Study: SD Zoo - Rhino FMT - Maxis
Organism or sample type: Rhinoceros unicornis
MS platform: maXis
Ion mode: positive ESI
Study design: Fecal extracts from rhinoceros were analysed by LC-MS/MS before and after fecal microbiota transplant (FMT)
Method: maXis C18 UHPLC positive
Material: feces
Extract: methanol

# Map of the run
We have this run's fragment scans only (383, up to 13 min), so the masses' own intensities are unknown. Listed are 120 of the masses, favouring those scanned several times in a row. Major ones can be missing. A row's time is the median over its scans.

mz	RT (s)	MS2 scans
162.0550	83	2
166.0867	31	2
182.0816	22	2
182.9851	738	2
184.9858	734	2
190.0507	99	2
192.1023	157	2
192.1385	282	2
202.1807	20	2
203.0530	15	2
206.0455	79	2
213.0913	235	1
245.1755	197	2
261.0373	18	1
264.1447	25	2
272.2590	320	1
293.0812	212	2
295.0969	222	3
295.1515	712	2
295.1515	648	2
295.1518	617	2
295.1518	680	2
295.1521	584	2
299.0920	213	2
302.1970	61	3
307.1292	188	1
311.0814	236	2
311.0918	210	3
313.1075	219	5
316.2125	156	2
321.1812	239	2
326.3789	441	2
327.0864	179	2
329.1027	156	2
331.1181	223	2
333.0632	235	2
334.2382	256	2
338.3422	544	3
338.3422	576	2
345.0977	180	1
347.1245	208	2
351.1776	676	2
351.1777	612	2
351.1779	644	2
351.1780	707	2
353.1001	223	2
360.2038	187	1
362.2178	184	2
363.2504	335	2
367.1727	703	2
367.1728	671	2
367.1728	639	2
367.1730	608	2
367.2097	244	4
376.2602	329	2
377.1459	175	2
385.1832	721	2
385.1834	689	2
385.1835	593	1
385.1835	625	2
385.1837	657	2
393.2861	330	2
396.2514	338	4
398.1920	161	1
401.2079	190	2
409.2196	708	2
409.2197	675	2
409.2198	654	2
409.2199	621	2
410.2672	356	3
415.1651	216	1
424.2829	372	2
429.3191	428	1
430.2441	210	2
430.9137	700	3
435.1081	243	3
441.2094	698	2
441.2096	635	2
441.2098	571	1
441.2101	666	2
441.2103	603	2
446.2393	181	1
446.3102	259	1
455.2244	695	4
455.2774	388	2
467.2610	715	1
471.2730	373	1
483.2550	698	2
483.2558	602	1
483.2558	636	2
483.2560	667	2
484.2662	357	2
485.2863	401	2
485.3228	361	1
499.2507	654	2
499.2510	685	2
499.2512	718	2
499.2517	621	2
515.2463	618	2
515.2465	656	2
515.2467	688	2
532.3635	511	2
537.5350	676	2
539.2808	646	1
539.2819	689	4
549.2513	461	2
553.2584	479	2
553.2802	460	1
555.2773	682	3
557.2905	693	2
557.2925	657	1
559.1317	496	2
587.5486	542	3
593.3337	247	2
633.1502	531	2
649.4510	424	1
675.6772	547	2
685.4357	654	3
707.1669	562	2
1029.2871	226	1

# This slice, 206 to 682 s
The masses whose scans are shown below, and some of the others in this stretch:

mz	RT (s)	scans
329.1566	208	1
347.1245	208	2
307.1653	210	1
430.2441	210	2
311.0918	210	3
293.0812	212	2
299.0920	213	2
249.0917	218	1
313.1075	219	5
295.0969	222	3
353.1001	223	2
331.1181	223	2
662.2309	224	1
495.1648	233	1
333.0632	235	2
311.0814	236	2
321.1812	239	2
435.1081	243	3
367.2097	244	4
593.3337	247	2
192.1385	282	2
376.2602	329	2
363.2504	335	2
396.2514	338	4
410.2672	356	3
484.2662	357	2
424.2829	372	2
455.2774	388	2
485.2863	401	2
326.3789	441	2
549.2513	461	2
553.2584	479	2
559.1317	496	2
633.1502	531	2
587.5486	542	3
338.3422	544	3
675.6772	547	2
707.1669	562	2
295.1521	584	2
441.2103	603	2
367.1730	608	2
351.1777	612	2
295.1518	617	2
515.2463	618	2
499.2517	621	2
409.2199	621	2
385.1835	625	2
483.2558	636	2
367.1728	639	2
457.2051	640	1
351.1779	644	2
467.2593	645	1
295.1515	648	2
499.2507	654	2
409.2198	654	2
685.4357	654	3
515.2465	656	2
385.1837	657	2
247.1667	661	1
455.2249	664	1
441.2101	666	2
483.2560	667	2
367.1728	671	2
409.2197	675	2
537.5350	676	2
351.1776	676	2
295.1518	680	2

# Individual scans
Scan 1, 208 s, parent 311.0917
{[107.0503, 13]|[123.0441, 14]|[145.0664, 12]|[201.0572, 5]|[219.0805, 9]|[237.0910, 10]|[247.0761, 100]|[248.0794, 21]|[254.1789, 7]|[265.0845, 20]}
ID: Likely formula C18H14O5 ([M+H]+, ion C18H15O5+).
Peak formulas, by exact mass: 247.0761: C17H11O2+ | 237.0910: C16H13O2+ | 219.0805: C16H11O+ | 145.0664: C10H9O+ | 107.0503: C7H7O+

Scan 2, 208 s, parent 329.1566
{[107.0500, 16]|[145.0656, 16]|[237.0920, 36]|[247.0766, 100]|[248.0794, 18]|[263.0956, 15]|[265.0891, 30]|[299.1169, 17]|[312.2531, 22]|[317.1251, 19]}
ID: No confident match or formula.

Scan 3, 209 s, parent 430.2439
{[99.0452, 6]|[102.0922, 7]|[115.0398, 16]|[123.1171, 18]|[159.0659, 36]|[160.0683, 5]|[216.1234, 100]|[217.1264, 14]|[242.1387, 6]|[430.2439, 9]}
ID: [M+H]+ of C21H35NO8, probably COC(=O)CCC(=O)OCCN1C(C)(C)CC(OC(=O)CCC(=O)OC)CC1(C)C. Likely class: Carboxylic acids and derivatives.
Peak formulas, by exact mass: 430.2439: precursor | 242.1387: C12H20NO4+ | 216.1234: C10H18NO4+ | 159.0659: C7H11O4+ (piece *CCOC(=O)CCC(=O)OC) | 123.1171: C9H15+ | 115.0398: C5H7O3+ (piece *C(=O)CCC(=O)OC) | 102.0922: C5H12NO+ | 99.0452: C5H7O2+
Candidates for C21H35NO8 [M+H]+, with the chance of each: COC(=O)CCC(=O)OCCN1C(C)(C)CC(OC(=O)CCC(=O)OC)CC1(C)C 0.78 | not listed 0.22

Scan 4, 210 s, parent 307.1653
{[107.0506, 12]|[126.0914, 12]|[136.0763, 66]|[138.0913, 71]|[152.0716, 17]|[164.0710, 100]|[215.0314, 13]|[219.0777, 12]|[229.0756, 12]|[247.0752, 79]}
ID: Ion formula C16H23N2O4+; adduct and structure open. A better scan would help confirm this.
Peak formulas, by exact mass: 219.0777: C11H11N2O3+ | 164.0710: C9H10NO2+ | 152.0716: C8H10NO2+ | 138.0913: C8H12NO+ | 136.0763: C8H10NO+ | 126.0914: C7H12NO+ | 107.0506: C7H7O+

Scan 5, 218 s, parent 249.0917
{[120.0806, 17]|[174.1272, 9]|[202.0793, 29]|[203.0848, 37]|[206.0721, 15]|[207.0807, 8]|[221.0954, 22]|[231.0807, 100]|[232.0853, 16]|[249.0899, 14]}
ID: Precursor loses H2O to 231.0807. Ranked ion formulas (unconfirmed): C17H13O2+, score 0.81; C9H17N2O4S+, score 0.19. Under C17H13O2+: assigned ions: 231.0807 C17H11O+, 221.0954 C16H13O+, 207.0807 C15H11O+, 203.0848 C16H11+.

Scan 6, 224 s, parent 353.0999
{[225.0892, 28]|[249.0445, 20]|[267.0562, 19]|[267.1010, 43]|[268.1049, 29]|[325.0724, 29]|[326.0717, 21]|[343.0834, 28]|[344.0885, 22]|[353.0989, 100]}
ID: Tentative composition C18H18NaO6+. A better scan would help confirm this.

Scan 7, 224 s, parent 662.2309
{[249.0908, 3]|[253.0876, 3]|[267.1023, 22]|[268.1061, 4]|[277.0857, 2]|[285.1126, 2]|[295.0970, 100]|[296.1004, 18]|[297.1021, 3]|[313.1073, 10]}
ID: Ranked ion formulas (unconfirmed): C28H40NO17+, score 0.70. The first would be C28H36O17 as [M+NH4]+. Under C28H40NO17+: fragment formulas: 313.1073 C18H17O5+, 295.0970 C18H15O4+, 267.1023 C17H15O3+.

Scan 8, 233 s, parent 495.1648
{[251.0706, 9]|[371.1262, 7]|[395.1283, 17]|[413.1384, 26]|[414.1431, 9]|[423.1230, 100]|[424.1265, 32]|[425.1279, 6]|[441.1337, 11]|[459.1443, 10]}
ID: Tentative composition C27H27O9+.
Peak formulas, by exact mass: 459.1443: C27H23O7+ | 441.1337: C27H21O6+ | 423.1230: C27H19O5+ | 413.1384: C26H21O5+ | 395.1283: C26H19O4+ | 371.1262: C24H19O4+ | 251.0706: C16H11O3+

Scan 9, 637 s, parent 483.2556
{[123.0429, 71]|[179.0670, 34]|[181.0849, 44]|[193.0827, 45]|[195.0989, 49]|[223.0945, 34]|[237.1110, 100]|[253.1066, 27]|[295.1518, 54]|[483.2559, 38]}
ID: Not annotated.

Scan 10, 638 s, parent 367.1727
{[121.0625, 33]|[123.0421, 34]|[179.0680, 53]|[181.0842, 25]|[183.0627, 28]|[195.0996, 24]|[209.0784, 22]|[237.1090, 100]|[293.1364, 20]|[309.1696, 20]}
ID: Likely formula C17H28O7 ([M+Na]+, ion C17H28NaO7+). A better scan would help confirm this.
Peak formulas, by exact mass: 293.1364: C14H22NaO5+ | 209.0784: C9H14NaO4+ | 195.0996: C9H16NaO3+ | 183.0627: C7H12NaO4+ | 181.0842: C8H14NaO3+ | 179.0680: C8H12NaO3+ | 121.0625: C6H10NaO+

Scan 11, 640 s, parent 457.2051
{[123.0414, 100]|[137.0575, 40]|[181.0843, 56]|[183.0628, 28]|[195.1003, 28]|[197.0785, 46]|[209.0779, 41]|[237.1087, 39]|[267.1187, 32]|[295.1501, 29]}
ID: Likely formula C20H34O10 ([M+Na]+, ion C20H34NaO10+). A better scan would help confirm this.
Peak formulas, by exact mass: 209.0779: C9H14NaO4+ | 197.0785: C8H14NaO4+ | 195.1003: C9H16NaO3+ | 183.0628: C7H12NaO4+ | 181.0843: C8H14NaO3+ | 137.0575: C6H10NaO2+

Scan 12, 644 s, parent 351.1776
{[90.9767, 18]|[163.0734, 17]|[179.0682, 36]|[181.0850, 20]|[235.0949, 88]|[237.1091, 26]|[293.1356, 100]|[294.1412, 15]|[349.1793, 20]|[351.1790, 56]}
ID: Likely formula C17H28O6 ([M+Na]+, ion C17H28NaO6+).
Peak formulas, by exact mass: 351.1790: precursor | 293.1356: C14H22NaO5+ | 235.0949: C11H16NaO4+ | 181.0850: C8H14NaO3+ | 179.0682: C8H12NaO3+ | 163.0734: C8H12NaO2+

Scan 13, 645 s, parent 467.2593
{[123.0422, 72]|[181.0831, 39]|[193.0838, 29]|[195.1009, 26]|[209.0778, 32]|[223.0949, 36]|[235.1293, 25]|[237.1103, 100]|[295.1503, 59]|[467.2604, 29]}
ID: Unknown.

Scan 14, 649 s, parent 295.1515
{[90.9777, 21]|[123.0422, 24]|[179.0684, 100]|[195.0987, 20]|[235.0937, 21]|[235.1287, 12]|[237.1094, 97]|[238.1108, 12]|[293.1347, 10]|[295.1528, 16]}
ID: Tentative composition C14H24NaO5+.
Peak formulas, by exact mass: 295.1528: precursor | 235.0937: C11H16NaO4+ | 195.0987: C9H16NaO3+ | 179.0684: C8H12NaO3+
Candidates for C14H24O5 [M+Na]+, with the chance of each: 1,2-bis[(4S)-2,2-dimethyl-1,3-dioxolan-4-yl]but-3-en-2-ol, C=CC(O)(CC1COC(C)(C)O1)C1COC(C)(C)O1 0.16 | not listed 0.84

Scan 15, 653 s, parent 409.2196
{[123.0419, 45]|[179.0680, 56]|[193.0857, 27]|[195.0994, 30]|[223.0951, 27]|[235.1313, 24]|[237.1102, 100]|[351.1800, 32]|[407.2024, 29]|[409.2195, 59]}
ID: Likely formula C20H34O7 ([M+Na]+, ion C20H34NaO7+). A better scan would help confirm this.
Peak formulas, by exact mass: 409.2195: precursor | 235.1313: C12H20NaO3+ | 223.0951: C10H16NaO4+ | 195.0994: C9H16NaO3+ | 179.0680: C8H12NaO3+

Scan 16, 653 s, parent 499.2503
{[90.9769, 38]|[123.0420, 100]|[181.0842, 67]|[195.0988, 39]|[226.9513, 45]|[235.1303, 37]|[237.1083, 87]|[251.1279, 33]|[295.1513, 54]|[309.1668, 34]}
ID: Tentative composition C23H40NaO10+. A better scan would help confirm this.
Peak formulas, by exact mass: 309.1668: C15H26NaO5+ | 295.1513: C14H24NaO5+ | 235.1303: C12H20NaO3+ | 195.0988: C9H16NaO3+ | 181.0842: C8H14NaO3+

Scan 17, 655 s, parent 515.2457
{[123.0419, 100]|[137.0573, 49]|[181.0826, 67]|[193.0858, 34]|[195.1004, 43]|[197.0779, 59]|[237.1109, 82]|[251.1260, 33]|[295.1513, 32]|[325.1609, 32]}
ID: Tentative composition C21H35N6O9+. The call may need more than this one scan.
Peak formulas, by exact mass: 195.1004: C7H11N6O+ | 193.0858: C11H13O3+

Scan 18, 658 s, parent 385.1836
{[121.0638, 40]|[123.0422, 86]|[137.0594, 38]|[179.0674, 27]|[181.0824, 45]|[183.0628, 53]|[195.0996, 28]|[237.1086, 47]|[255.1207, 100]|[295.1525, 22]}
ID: Tentative composition C17H30NaO8+.
Peak formulas, by exact mass: 295.1525: C14H24NaO5+ | 255.1207: C11H20NaO5+ | 195.0996: C9H16NaO3+ | 183.0628: C7H12NaO4+ | 179.0674: C8H12NaO3+ | 137.0594: C8H9O2+ | 121.0638: C6H10NaO+

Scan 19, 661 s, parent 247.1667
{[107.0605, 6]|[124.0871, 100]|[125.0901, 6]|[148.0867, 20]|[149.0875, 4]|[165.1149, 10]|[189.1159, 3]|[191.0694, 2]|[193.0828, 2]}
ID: Tentative composition C12H19N6+.
Peak formulas, by exact mass: 165.1149: C8H13N4+ | 148.0867: C8H10N3+ | 124.0871: C6H10N3+ | 107.0605: C6H7N2+

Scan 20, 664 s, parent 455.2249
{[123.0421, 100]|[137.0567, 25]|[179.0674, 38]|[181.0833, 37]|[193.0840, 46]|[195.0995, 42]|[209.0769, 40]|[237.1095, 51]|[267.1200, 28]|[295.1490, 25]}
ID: Likely formula C21H36O9 ([M+Na]+, ion C21H36NaO9+). A better scan would help confirm this.
Peak formulas, by exact mass: 267.1200: C12H20NaO5+ | 195.0995: C9H16NaO3+ | 193.0840: C9H14NaO3+ | 181.0833: C8H14NaO3+ | 179.0674: C8H12NaO3+ | 137.0567: C6H10NaO2+

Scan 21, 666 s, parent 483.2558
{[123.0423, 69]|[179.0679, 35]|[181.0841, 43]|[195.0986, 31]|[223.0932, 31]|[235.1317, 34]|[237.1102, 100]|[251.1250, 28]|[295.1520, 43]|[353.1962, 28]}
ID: Ranked ion formulas (unconfirmed): C23H40NaO9+, score 0.11.

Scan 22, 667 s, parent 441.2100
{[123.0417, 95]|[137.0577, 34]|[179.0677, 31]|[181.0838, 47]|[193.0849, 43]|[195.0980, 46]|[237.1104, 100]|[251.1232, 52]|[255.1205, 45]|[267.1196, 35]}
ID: Likely formula C20H34O9 ([M+Na]+, ion C20H34NaO9+). A better scan would help confirm this.
Peak formulas, by exact mass: 267.1196: C12H20NaO5+ | 255.1205: C11H20NaO5+ | 193.0849: C9H14NaO3+ | 181.0838: C8H14NaO3+ | 179.0677: C8H12NaO3+ | 137.0577: C6H10NaO2+

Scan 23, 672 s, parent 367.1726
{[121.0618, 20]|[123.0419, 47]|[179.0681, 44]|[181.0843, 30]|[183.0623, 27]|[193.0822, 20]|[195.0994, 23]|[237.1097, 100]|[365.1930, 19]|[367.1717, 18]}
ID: Likely formula C17H28O7 ([M+Na]+, ion C17H28NaO7+). A better scan would help confirm this.
Peak formulas, by exact mass: 367.1717: precursor | 195.0994: C9H16NaO3+ | 183.0623: C7H12NaO4+ | 181.0843: C8H14NaO3+ | 179.0681: C8H12NaO3+ | 121.0618: C6H10NaO+

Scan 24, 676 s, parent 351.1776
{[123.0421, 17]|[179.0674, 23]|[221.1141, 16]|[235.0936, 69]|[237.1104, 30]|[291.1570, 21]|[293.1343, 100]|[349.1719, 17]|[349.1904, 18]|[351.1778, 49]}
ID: Likely formula C17H28O6 ([M+Na]+, ion C17H28NaO6+).
Peak formulas, by exact mass: 351.1778: precursor | 291.1570: C15H24NaO4+ | 235.0936: C11H16NaO4+ | 221.1141: C11H18NaO3+ | 179.0674: C8H12NaO3+

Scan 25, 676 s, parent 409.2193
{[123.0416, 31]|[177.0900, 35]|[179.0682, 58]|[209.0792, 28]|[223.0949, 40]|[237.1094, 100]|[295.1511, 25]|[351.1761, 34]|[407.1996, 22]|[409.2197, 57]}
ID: Tentative composition C20H34NaO7+. A better scan would help confirm this.
Peak formulas, by exact mass: 409.2197: precursor | 351.1761: C17H28NaO6+ | 295.1511: C14H24NaO5+ | 223.0949: C10H16NaO4+ | 209.0792: C9H14NaO4+ | 179.0682: C8H12NaO3+ | 177.0900: C9H14NaO2+

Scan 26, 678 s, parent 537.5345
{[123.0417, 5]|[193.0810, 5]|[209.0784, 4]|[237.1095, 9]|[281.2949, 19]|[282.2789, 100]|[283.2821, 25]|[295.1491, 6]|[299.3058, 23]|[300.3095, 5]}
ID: Likely formula C34H68N2O2 ([M+H]+, ion C34H69N2O2+). A better scan would help confirm this.
Peak formulas, by exact mass: 299.3058: C18H39N2O+ | 282.2789: C18H36NO+ | 281.2949: C18H37N2+
Candidates for C34H68N2O2 [M+H]+, with the chance of each: N-[2-(hexadecanoylamino)ethyl]hexadecanamide, CCCCCCCCCCCCCCCC(=O)NCCNC(=O)CCCCCCCCCCCCCCC 0.44 | not listed 0.56

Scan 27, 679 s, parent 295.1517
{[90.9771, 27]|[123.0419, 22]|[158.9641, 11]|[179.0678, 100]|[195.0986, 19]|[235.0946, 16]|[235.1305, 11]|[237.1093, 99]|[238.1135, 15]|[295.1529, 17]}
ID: Tentative composition C14H24NaO5+.
Peak formulas, by exact mass: 295.1529: precursor | 235.1305: C12H20NaO3+ | 235.0946: C11H16NaO4+ | 195.0986: C9H16NaO3+ | 179.0678: C8H12NaO3+
Candidates for C14H24O5 [M+Na]+, with the chance of each: 1,2-bis[(4S)-2,2-dimethyl-1,3-dioxolan-4-yl]but-3-en-2-ol, C=CC(O)(CC1COC(C)(C)O1)C1COC(C)(C)O1 0.16 | not listed 0.84

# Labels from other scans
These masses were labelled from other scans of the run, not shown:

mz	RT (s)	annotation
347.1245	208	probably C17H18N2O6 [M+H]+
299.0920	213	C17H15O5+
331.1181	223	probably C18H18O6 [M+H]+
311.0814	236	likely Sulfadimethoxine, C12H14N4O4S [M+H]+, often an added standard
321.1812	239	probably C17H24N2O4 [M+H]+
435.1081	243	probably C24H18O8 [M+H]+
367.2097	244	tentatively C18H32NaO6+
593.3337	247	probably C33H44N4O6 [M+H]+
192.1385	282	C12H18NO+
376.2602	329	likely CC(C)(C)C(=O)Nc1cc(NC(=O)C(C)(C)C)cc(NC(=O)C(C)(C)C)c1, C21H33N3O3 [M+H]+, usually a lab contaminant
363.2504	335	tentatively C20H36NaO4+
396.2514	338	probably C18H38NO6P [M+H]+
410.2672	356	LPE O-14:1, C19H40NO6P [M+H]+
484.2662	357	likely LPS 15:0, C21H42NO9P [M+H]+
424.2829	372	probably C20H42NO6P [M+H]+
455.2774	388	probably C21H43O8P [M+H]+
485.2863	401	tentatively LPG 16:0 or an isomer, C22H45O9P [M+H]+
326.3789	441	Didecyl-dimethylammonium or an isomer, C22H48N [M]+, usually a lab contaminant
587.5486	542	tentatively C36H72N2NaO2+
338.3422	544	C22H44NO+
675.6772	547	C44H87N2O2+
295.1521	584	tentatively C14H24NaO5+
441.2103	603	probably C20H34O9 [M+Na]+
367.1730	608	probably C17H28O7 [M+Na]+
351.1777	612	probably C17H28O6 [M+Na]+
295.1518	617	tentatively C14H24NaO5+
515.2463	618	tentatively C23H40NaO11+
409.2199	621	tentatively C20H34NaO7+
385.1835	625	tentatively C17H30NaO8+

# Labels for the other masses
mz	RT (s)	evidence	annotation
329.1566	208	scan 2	unlabelled
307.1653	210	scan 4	probably C16H23N2O4+
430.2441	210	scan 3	likely COC(=O)CCC(=O)OCCN1C(C)(C)CC(OC(=O)CCC(=O)OC)CC1(C)C, C21H35NO8 [M+H]+, usually a lab contaminant
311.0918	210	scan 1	probably C18H14O5 [M+H]+
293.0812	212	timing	probably [M+H-H2O]+ of the molecule that gives 311.0918 (C18H14O5)
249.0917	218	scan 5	unlabelled
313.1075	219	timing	probably [M+H-H2O]+ of the molecule that gives 331.1181 (C18H18O6)
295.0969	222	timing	probably [M+H-2H2O]+ of the molecule that gives 331.1181 (C18H18O6)
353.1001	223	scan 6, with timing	probably [M+Na]+ of the molecule that gives 331.1181 (C18H18O6)
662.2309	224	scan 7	unlabelled
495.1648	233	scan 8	tentatively C27H27O9+
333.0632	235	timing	probably [M+Na]+ of the molecule that gives 311.0814 (likely Sulfadimethoxine), often an added standard
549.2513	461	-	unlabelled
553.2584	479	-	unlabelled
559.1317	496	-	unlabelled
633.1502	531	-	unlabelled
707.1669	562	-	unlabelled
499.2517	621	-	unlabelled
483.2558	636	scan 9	unlabelled
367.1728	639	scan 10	probably C17H28O7 [M+Na]+
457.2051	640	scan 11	probably C20H34O10 [M+Na]+
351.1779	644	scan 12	probably C17H28O6 [M+Na]+
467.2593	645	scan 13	unlabelled
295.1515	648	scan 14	tentatively C14H24NaO5+
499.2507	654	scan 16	tentatively C23H40NaO10+
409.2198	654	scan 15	probably C20H34O7 [M+Na]+
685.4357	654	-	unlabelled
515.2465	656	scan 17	tentatively C21H35N6O9+
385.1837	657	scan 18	tentatively C17H30NaO8+
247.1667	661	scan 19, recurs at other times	tentatively C12H19N6+ (perhaps background, or a peak's tail)
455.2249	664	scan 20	probably C21H36O9 [M+Na]+
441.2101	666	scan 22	probably C20H34O9 [M+Na]+
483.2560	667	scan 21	unlabelled
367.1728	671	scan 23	probably C17H28O7 [M+Na]+
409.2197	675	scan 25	tentatively C20H34NaO7+
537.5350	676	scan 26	probably C34H68N2O2 [M+H]+
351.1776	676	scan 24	probably C17H28O6 [M+Na]+
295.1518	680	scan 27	tentatively C14H24NaO5+

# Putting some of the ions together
- At 210 s, 2 masses probably come from one molecule, C18H14O5: 311.0918 [M+H]+ and 293.0812 [M+H-H2O]+.
- At 223 s, 4 masses probably come from one molecule, C18H18O6: 331.1181 [M+H]+, 353.1001 [M+Na]+, 313.1075 [M+H-H2O]+ and 295.0969 [M+H-2H2O]+.
- At 236 s, 2 masses probably come from one molecule, likely Sulfadimethoxine (C12H14N4O4S), often an added standard: 311.0814 [M+H]+ and 333.0632 [M+Na]+.